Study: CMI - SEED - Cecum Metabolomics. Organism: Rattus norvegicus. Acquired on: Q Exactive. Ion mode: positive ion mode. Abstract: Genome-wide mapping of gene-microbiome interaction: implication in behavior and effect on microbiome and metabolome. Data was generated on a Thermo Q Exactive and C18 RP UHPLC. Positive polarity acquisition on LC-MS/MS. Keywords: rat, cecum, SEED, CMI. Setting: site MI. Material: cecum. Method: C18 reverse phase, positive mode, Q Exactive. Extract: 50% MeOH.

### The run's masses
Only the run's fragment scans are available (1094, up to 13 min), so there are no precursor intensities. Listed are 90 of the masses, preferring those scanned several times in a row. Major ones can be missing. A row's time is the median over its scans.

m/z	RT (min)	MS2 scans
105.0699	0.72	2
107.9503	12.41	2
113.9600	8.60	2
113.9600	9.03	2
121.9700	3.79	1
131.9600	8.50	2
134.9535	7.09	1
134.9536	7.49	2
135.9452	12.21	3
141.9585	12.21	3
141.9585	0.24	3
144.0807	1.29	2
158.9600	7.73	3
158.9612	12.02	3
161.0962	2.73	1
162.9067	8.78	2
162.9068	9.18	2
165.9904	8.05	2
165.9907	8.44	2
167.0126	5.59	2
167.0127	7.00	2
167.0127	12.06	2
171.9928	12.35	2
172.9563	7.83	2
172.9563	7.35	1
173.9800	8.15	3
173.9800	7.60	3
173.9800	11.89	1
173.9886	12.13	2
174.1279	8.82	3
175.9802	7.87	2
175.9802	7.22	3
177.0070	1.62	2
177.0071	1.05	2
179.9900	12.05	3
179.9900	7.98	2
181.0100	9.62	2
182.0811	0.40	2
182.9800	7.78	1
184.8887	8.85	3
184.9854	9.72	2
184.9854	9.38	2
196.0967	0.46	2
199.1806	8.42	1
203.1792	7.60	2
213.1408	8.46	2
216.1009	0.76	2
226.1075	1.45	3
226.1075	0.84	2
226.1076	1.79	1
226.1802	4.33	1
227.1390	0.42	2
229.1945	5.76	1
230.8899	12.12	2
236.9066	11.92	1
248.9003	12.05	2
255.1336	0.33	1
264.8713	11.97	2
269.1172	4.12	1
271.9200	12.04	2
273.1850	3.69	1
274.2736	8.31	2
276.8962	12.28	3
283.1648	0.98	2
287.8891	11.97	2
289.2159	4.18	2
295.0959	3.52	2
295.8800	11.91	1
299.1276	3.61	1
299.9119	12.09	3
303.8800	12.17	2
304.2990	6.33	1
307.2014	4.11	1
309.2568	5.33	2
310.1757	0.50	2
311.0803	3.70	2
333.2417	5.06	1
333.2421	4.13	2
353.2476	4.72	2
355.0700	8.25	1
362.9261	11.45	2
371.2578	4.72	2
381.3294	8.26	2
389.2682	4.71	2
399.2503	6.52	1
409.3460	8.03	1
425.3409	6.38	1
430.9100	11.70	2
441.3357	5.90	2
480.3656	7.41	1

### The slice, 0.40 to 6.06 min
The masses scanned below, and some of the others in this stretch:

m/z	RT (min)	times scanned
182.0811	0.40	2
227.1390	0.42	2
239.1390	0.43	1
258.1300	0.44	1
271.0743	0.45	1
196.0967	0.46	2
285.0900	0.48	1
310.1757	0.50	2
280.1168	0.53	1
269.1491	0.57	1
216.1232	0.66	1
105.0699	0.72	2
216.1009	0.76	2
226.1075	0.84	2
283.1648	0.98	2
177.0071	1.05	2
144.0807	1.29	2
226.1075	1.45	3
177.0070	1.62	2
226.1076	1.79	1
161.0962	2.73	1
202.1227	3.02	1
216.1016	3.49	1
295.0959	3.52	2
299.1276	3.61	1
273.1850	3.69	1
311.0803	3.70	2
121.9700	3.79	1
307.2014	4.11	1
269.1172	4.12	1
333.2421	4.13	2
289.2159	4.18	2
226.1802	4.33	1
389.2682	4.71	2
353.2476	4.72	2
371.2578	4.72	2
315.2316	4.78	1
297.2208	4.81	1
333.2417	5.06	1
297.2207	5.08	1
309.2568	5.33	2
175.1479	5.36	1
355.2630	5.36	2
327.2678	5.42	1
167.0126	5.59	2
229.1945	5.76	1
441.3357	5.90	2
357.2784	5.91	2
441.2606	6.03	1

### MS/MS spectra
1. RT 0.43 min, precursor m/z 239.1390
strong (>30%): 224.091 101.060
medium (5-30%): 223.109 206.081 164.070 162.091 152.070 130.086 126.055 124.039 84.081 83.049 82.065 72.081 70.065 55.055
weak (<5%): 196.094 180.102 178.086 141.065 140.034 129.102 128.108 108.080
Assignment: Ion formula C12H19N2O3+; adduct and structure open. A better scan would help confirm this. Confidence 0.94.
Peaks:
55.055: C4H7+ (loss of C8H12N2O3)
70.065: C4H8N+ (loss of C8H11NO3)
72.081: C4H10N+ (loss of C8H9NO3)
82.065: C5H8N+ (loss of C7H11NO3)
83.049: C5H7O+ (loss of C7H12N2O2)
84.081: C5H10N+ (loss of C7H9NO3)
101.060: C5H9O2+ (loss of C7H10N2O)
108.080: C7H10N+ (loss of C5H9NO3)
124.039: C6H6NO2+ (loss of C6H13NO)
126.055: C6H8NO2+ (loss of C6H11NO)
128.108: C7H14NO+ (loss of C5H5NO2)
129.102: C6H13N2O+ (loss of C6H6O2)
130.086: C6H12NO2+ (loss of C6H7NO)
140.034: C6H6NO3+ (loss of C6H13N)
152.070: C8H10NO2+ (loss of C4H9NO)
162.091: C10H12NO+ (loss of C2H7NO2)
164.070: C9H10NO2+ (loss of C3H9NO)
178.086: C10H12NO2+ (loss of C2H7NO)
180.102: C10H14NO2+ (loss of C2H5NO)

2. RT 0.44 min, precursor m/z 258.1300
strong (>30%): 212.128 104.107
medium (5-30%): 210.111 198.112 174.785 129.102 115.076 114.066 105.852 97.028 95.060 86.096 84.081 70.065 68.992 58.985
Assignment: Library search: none. Formula: undetermined.

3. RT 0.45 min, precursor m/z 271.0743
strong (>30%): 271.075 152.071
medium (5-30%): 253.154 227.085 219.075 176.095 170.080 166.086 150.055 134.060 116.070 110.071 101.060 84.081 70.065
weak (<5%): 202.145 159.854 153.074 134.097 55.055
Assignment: Ion formula probably C11H15N2O4S+. Confidence 0.72.
Peaks:
55.055: C4H7+
70.065: C4H8N+
84.081: C5H10N+ (loss of C6H5NO4S)
101.060: C5H9O2+ (loss of C6H6N2O2S)
116.070: C5H10NO2+ (loss of C6H5NO2S)
134.060: C8H8NO+ (loss of C3H7NO3S)
134.097: C9H12N+ (loss of C2H3NO4S)
150.055: C8H8NO2+ (loss of C3H7NO2S)
152.071: C8H10NO2+ (loss of C3H5NO2S)
166.086: C9H12NO2+ (loss of C2H3NO2S)
170.080: C8H12NO3+ (loss of C3H3NOS)
176.095: C10H12N2O+•
219.075: C11H11N2O3+
227.085: C10H15N2O2S+ (loss of CO2)
271.075: C11H15N2O4S+ precursor
Candidates for C11H14N2O4S [M+H]+, with the chance of each:
0.33 Cc1ncc(CO)c(C2NC(C(=O)O)CS2)c1O
0.67 other

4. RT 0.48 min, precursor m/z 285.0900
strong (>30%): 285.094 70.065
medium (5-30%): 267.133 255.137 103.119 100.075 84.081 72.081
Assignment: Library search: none. Formula: undetermined.

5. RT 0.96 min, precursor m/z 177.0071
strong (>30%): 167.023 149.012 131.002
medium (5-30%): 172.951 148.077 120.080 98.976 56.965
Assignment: Likely calcium adduct ion: CaC4H9O5+. Confidence 0.97.

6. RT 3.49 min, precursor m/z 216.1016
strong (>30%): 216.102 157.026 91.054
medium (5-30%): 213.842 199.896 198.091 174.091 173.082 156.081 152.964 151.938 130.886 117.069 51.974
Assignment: Ion formula probably C13H14NO2+. The call may need more than this one scan. Confidence 0.84.
Peaks:
91.054: C7H7+ (loss of C6H7NO2)
117.069: C9H9+ (loss of C4H5NO2)
156.081: C11H10N+ (loss of C2H4O2)
173.082: C11H11NO+•
174.091: C11H12NO+ (loss of C2H2O)
198.091: C13H12NO+ (loss of H2O)
216.102: C13H14NO2+ precursor

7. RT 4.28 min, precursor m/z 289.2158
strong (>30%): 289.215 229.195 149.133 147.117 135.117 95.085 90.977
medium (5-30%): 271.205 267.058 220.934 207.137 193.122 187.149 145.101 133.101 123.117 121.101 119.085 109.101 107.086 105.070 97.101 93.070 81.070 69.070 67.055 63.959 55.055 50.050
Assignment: Ion formula C19H29O2+; adduct and structure open. Confidence 1.00.
Peaks:
55.055: C4H7+
67.055: C5H7+
69.070: C5H9+
81.070: C6H9+
93.070: C7H9+ (loss of C12H20O2)
95.085: C7H11+ (loss of C12H18O2)
97.101: C7H13+ (loss of C12H16O2)
105.070: C8H9+ (loss of C11H20O2)
107.086: C8H11+ (loss of C11H18O2)
109.101: C8H13+ (loss of C11H16O2)
119.085: C9H11+ (loss of C10H18O2)
121.101: C9H13+ (loss of C10H16O2)
123.117: C9H15+ (loss of C10H14O2)
133.101: C10H13+ (loss of C9H16O2)
135.117: C10H15+ (loss of C9H14O2)
145.101: C11H13+ (loss of C8H16O2)
147.117: C11H15+ (loss of C8H14O2)
149.133: C11H17+ (loss of C8H12O2)
193.122: C12H17O2+ (loss of C7H12)
229.195: C17H25+ (loss of C2H4O2)
271.205: C19H27O+ (loss of H2O)
289.215: C19H29O2+ precursor
Candidates, with the chance of each:
0.14 Oxandrolone, CC12COC(=O)CC1CCC1C2CCC2(C)C1CCC2(C)O as [M+H-H2O]+
0.09 CC1(C)CCC2=C1CCC1C2CCC2CC(=O)OCC21C as [M+H]+
0.77 other

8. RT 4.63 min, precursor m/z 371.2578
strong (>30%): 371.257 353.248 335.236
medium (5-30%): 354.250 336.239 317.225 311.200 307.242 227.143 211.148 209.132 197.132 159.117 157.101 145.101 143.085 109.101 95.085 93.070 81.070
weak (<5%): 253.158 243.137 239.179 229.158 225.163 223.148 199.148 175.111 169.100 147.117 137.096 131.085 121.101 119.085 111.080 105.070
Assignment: Ion formula C24H35O3+; adduct and structure open. Confidence 1.00. Likely class: Steroids and steroid derivatives.
Peaks:
81.070: C6H9+
93.070: C7H9+
95.085: C7H11+
105.070: C8H9+
109.101: C8H13+
121.101: C9H13+
143.085: C11H11+
145.101: C11H13+
157.101: C12H13+
159.117: C12H15+
197.132: C15H17+ (loss of C9H18O3)
199.148: C15H19+ (loss of C9H16O3)
209.132: C16H17+ (loss of C8H18O3)
211.148: C16H19+ (loss of C8H16O3)
223.148: C17H19+ (loss of C7H16O3)
225.163: C17H21+ (loss of C7H14O3)
227.143: C16H19O+ (loss of C8H16O2)
243.137: C16H19O2+ (loss of C8H16O)
307.242: C23H31+ (loss of CH2O2 + H2O)
311.200: C21H27O2+ (loss of C3H8O)
317.225: C24H29+ (loss of 3 H2O)
335.236: C24H31O+ (loss of 2 H2O)
353.248: C24H33O2+ (loss of H2O)
371.257: C24H35O3+ precursor

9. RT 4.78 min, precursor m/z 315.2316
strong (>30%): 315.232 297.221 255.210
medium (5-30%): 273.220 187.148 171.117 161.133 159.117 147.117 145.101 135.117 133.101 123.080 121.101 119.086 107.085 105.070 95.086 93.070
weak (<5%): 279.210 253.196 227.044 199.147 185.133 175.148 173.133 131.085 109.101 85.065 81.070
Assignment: Ion formula C21H31O2+; adduct and structure open. Confidence 1.00.
Peaks:
81.070: C6H9+
85.065: C5H9O+
93.070: C7H9+
95.086: C7H11+
105.070: C8H9+
107.085: C8H11+
109.101: C8H13+
119.086: C9H11+ (loss of C12H20O2)
121.101: C9H13+ (loss of C12H18O2)
123.080: C8H11O+ (loss of C13H20O)
131.085: C10H11+ (loss of C11H20O2)
133.101: C10H13+ (loss of C11H18O2)
135.117: C10H15+ (loss of C11H16O2)
145.101: C11H13+ (loss of C10H18O2)
147.117: C11H15+ (loss of C10H16O2)
159.117: C12H15+ (loss of C9H16O2)
161.133: C12H17+ (loss of C9H14O2)
171.117: C13H15+ (loss of C8H16O2)
173.133: C13H17+ (loss of C8H14O2)
175.148: C13H19+ (loss of C8H12O2)
185.133: C14H17+ (loss of C7H14O2)
187.148: C14H19+ (loss of C7H12O2)
199.147: C15H19+ (loss of C6H12O2)
255.210: C19H27+ (loss of C2H4O2)
273.220: C19H29O+ (loss of C2H2O)
279.210: C21H27+ (loss of 2 H2O)
297.221: C21H29O+ (loss of H2O)
315.232: C21H31O2+ precursor
Candidates, with the chance of each:
0.37 5beta-pregn-11-ene-3,20-dione, CC(=O)C1CCC2C3CCC4CC(=O)CCC4(C)C3C=CC12C as [M+H]+
0.04 5beta-dihydrodeoxycorticosterone, CC12CCC(=O)CC1CCC1C2CCC2(C)C(C(=O)CO)CCC12 as [M+H-H2O]+
0.59 other

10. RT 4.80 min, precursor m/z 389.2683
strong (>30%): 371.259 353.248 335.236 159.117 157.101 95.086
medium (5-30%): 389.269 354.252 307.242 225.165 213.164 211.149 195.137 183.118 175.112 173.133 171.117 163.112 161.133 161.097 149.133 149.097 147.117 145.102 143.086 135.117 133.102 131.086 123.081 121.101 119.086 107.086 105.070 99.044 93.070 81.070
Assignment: Ion formula C24H37O4+; adduct and structure open. Confidence 1.00.
Peaks:
81.070: C6H9+
93.070: C7H9+
95.086: C7H11+
99.044: C5H7O2+
105.070: C8H9+
107.086: C8H11+
119.086: C9H11+
121.101: C9H13+
123.081: C8H11O+
131.086: C10H11+
133.102: C10H13+
135.117: C10H15+
143.086: C11H11+
145.102: C11H13+
147.117: C11H15+
149.097: C10H13O+
149.133: C11H17+
157.101: C12H13+
159.117: C12H15+
161.097: C11H13O+
161.133: C12H17+
163.112: C11H15O+
171.117: C13H15+
173.133: C13H17+
175.112: C12H15O+
183.118: C14H15+
195.137: C12H19O2+ (loss of C12H18O2)
211.149: C16H19+ (loss of C8H18O4)
213.164: C16H21+ (loss of C8H16O4)
307.242: C23H31+
335.236: C24H31O+ (loss of 3 H2O)
353.248: C24H33O2+ (loss of 2 H2O)
371.259: C24H35O3+ (loss of H2O)
389.269: C24H37O4+ precursor

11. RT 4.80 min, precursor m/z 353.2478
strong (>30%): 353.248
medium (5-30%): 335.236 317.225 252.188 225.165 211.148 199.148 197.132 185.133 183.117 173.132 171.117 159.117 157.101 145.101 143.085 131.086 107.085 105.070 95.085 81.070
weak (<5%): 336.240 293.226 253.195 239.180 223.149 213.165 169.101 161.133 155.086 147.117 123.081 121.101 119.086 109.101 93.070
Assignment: Ion formula C24H33O2+; adduct and structure open. Possibly formed in the source. Confidence 0.99.
Peaks:
81.070: C6H9+
93.070: C7H9+
95.085: C7H11+
105.070: C8H9+
107.085: C8H11+
109.101: C8H13+
119.086: C9H11+
121.101: C9H13+
123.081: C8H11O+
131.086: C10H11+
143.085: C11H11+
145.101: C11H13+
147.117: C11H15+
155.086: C12H11+ (loss of C12H22O2)
157.101: C12H13+ (loss of C12H20O2)
159.117: C12H15+ (loss of C12H18O2)
161.133: C12H17+ (loss of C12H16O2)
169.101: C13H13+ (loss of C11H20O2)
171.117: C13H15+ (loss of C11H18O2)
173.132: C13H17+ (loss of C11H16O2)
183.117: C14H15+ (loss of C10H18O2)
185.133: C14H17+ (loss of C10H16O2)
197.132: C15H17+ (loss of C9H16O2)
199.148: C15H19+ (loss of C9H14O2)
211.148: C16H19+ (loss of C8H14O2)
213.165: C16H21+ (loss of C8H12O2)
223.149: C17H19+ (loss of C7H14O2)
239.180: C18H23+ (loss of C6H10O2)
252.188: C19H24+•
253.195: C19H25+ (loss of C5H8O2)
293.226: C22H29+ (loss of C2H4O2)
317.225: C24H29+ (loss of 2 H2O)
335.236: C24H31O+ (loss of H2O)
353.248: C24H33O2+ precursor

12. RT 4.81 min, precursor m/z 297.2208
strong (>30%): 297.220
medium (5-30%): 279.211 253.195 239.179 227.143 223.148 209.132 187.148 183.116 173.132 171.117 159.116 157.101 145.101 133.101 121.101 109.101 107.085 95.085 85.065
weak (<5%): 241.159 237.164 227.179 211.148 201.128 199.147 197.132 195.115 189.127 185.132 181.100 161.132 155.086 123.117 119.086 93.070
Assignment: Ion formula probably C21H29O+. Confidence 0.65.
Peaks:
85.065: C5H9O+
93.070: C7H9+
95.085: C7H11+
107.085: C8H11+ (loss of C13H18O)
109.101: C8H13+ (loss of C13H16O)
119.086: C9H11+ (loss of C12H18O)
121.101: C9H13+ (loss of C12H16O)
123.117: C9H15+ (loss of C12H14O)
133.101: C10H13+ (loss of C11H16O)
145.101: C11H13+ (loss of C10H16O)
155.086: C12H11+ (loss of C9H18O)
157.101: C12H13+ (loss of C9H16O)
159.116: C12H15+ (loss of C9H14O)
161.132: C12H17+ (loss of C9H12O)
171.117: C13H15+ (loss of C8H14O)
173.132: C13H17+ (loss of C8H12O)
181.100: C14H13+ (loss of C7H16O)
183.116: C14H15+ (loss of C7H14O)
185.132: C14H17+ (loss of C7H12O)
187.148: C14H19+ (loss of C7H10O)
189.127: C13H17O+ (loss of C8H12)
197.132: C15H17+ (loss of C6H12O)
199.147: C15H19+ (loss of C6H10O)
201.128: C14H17O+ (loss of C7H12)
209.132: C16H17+ (loss of C5H12O)
211.148: C16H19+ (loss of C5H10O)
223.148: C17H19+ (loss of C4H10O)
227.143: C16H19O+ (loss of C5H10)
227.179: C17H23+ (loss of C4H6O)
237.164: C18H21+ (loss of C3H8O)
239.179: C18H23+ (loss of C3H6O)
241.159: C17H21O+ (loss of C4H8)
253.195: C19H25+ (loss of C2H4O)
279.211: C21H27+ (loss of H2O)
297.220: C21H29O+ precursor

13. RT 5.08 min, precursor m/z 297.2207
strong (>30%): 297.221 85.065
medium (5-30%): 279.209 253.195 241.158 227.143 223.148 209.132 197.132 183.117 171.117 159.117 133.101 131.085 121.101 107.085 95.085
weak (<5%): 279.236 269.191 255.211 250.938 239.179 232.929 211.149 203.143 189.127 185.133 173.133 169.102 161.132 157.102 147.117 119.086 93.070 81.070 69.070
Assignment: Ion formula C21H29O+; adduct and structure open. Confidence 0.96. Likely class: Steroids and steroid derivatives.
Peaks:
69.070: C5H9+
81.070: C6H9+
85.065: C5H9O+
93.070: C7H9+
95.085: C7H11+
107.085: C8H11+ (loss of C13H18O)
119.086: C9H11+ (loss of C12H18O)
121.101: C9H13+ (loss of C12H16O)
131.085: C10H11+ (loss of C11H18O)
133.101: C10H13+ (loss of C11H16O)
157.102: C12H13+ (loss of C9H16O)
159.117: C12H15+ (loss of C9H14O)
161.132: C12H17+ (loss of C9H12O)
169.102: C13H13+ (loss of C8H16O)
171.117: C13H15+ (loss of C8H14O)
183.117: C14H15+ (loss of C7H14O)
189.127: C13H17O+ (loss of C8H12)
197.132: C15H17+ (loss of C6H12O)
203.143: C14H19O+ (loss of C7H10)
209.132: C16H17+ (loss of C5H12O)
223.148: C17H19+ (loss of C4H10O)
227.143: C16H19O+ (loss of C5H10)
239.179: C18H23+ (loss of C3H6O)
241.158: C17H21O+ (loss of C4H8)
253.195: C19H25+ (loss of C2H4O)
255.211: C19H27+ (loss of C2H2O)
269.191: C19H25O+ (loss of C2H4)
297.221: C21H29O+ precursor

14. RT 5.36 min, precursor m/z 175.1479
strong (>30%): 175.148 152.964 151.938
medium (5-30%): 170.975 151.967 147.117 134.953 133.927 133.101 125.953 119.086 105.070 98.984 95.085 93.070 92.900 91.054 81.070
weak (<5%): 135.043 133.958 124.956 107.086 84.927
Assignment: Ion formula probably C13H19+.

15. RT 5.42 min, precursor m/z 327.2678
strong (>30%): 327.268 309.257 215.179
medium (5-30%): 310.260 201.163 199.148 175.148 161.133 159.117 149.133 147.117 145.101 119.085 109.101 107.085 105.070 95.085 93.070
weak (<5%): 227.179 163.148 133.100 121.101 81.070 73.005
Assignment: Ion formula C23H35O+; adduct and structure open. Confidence 0.98.
Peaks:
81.070: C6H9+
93.070: C7H9+
95.085: C7H11+
105.070: C8H9+
107.085: C8H11+
109.101: C8H13+
119.085: C9H11+
121.101: C9H13+
133.100: C10H13+ (loss of C13H22O)
145.101: C11H13+ (loss of C12H22O)
147.117: C11H15+ (loss of C12H20O)
149.133: C11H17+ (loss of C12H18O)
159.117: C12H15+ (loss of C11H20O)
161.133: C12H17+ (loss of C11H18O)
163.148: C12H19+ (loss of C11H16O)
175.148: C13H19+ (loss of C10H16O)
199.148: C15H19+ (loss of C8H16O)
201.163: C15H21+ (loss of C8H14O)
215.179: C16H23+ (loss of C7H12O)
227.179: C17H23+ (loss of C6H12O)
309.257: C23H33+ (loss of H2O)
327.268: C23H35O+ precursor
Candidates, with the chance of each:
0.18 C=C1C=CCC23CCC4C(CCC5CC(O)CCC54C)C2CCC13 as [M+H]+
0.09 C#CC(C)C1CCC2C3CC=C4CC(O)CCC4(C)C3CCC12C as [M+H]+
0.05 CC1CC(O)CC2CCC3=C4CCC5CCCCC5C4=CCC3C12 as [M+H]+
0.04 C=C=CC(O)C1CCC2C3CCC4CC(O)CCC4(C)C3CCC12C as [M+H-H2O]+
0.64 other

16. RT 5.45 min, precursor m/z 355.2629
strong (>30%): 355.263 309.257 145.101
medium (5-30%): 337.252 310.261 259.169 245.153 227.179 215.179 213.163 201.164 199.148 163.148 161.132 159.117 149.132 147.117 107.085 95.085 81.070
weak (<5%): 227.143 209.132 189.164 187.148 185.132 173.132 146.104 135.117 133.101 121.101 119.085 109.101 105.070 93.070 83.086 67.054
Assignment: Ion formula C24H35O2+; adduct and structure open. Confidence 1.00.
Peaks:
81.070: C6H9+
95.085: C7H11+
107.085: C8H11+
109.101: C8H13+
121.101: C9H13+
133.101: C10H13+
145.101: C11H13+
147.117: C11H15+
149.132: C11H17+
159.117: C12H15+ (loss of C12H20O2)
161.132: C12H17+ (loss of C12H18O2)
163.148: C12H19+ (loss of C12H16O2)
199.148: C15H19+ (loss of C9H16O2)
201.164: C15H21+ (loss of C9H14O2)
213.163: C16H21+ (loss of C8H14O2)
215.179: C16H23+ (loss of C8H12O2)
227.179: C17H23+ (loss of C7H12O2)
245.153: C16H21O2+ (loss of C8H14)
259.169: C17H23O2+ (loss of C7H12)
309.257: C23H33+ (loss of CH2O2)
337.252: C24H33O+ (loss of H2O)
355.263: C24H35O2+ precursor

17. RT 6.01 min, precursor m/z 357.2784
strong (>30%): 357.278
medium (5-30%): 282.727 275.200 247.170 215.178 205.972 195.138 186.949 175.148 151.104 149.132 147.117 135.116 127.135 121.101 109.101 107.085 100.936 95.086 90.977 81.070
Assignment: Ion formula C24H37O2+; adduct and structure open. Confidence 0.93.
Peaks:
81.070: C6H9+
95.086: C7H11+
107.085: C8H11+
109.101: C8H13+
121.101: C9H13+
135.116: C10H15+
147.117: C11H15+
149.132: C11H17+
175.148: C13H19+ (loss of C11H18O2)
195.138: C12H19O2+ (loss of C12H18)
247.170: C16H23O2+ (loss of C8H14)
275.200: C18H27O2+ (loss of C6H10)
357.278: C24H37O2+ precursor

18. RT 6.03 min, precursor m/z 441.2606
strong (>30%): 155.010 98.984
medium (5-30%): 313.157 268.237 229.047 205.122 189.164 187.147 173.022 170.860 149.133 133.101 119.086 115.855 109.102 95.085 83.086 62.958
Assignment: Ion formula probably C20H42O8P+. Confidence 0.57.
Peaks:
83.086: C6H11+
95.085: C7H11+
98.984: H4O4P+
109.102: C8H13+
119.086: C9H11+
133.101: C10H13+
149.133: C11H17+
155.010: C3H8O5P+
173.022: C3H10O6P+
187.147: C14H19+
189.164: C14H21+
205.122: C13H17O2+
229.047: C6H14O7P+

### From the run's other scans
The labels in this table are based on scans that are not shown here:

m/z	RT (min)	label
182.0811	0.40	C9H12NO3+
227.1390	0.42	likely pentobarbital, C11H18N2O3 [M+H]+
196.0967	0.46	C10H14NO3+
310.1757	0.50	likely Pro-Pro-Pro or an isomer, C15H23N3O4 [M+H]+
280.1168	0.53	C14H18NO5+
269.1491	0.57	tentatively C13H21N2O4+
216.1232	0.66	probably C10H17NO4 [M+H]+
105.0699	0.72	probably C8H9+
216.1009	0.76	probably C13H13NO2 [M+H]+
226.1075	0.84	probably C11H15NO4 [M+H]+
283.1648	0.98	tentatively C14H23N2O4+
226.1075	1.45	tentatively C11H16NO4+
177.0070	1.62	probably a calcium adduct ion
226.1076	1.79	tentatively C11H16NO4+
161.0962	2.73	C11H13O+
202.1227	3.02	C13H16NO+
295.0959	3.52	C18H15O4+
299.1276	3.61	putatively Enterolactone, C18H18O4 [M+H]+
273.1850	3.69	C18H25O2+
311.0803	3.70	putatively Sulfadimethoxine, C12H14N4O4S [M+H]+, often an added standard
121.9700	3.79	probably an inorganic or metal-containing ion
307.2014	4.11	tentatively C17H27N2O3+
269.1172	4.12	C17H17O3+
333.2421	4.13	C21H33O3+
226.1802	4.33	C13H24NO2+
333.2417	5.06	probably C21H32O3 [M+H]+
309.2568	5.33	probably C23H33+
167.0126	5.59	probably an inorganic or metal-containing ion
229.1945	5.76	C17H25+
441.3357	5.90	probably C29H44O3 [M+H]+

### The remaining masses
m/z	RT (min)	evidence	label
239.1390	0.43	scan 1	probably C12H19N2O3+
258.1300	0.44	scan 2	no label
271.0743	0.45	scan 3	tentatively C11H15N2O4S+
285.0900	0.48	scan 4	no label
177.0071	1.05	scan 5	probably a calcium adduct ion
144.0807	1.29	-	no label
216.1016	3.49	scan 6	tentatively C13H14NO2+
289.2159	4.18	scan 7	C19H29O2+
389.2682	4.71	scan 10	C24H37O4+
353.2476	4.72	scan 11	C24H33O2+
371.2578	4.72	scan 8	C24H35O3+
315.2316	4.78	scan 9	C21H31O2+
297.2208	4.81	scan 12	tentatively C21H29O+
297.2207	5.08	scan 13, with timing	probably [M+H-2H2O]+ of the molecule that gives 333.2417 (C21H32O3)
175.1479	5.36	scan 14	tentatively C13H19+
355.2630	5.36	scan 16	C24H35O2+
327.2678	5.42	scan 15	C23H35O+
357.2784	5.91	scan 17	C24H37O2+
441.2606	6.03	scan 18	tentatively C20H42O8P+

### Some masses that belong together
- At 5.06 min, 2 masses probably come from one molecule, C21H32O3: 333.2417 [M+H]+ and 297.2207 [M+H-2H2O]+.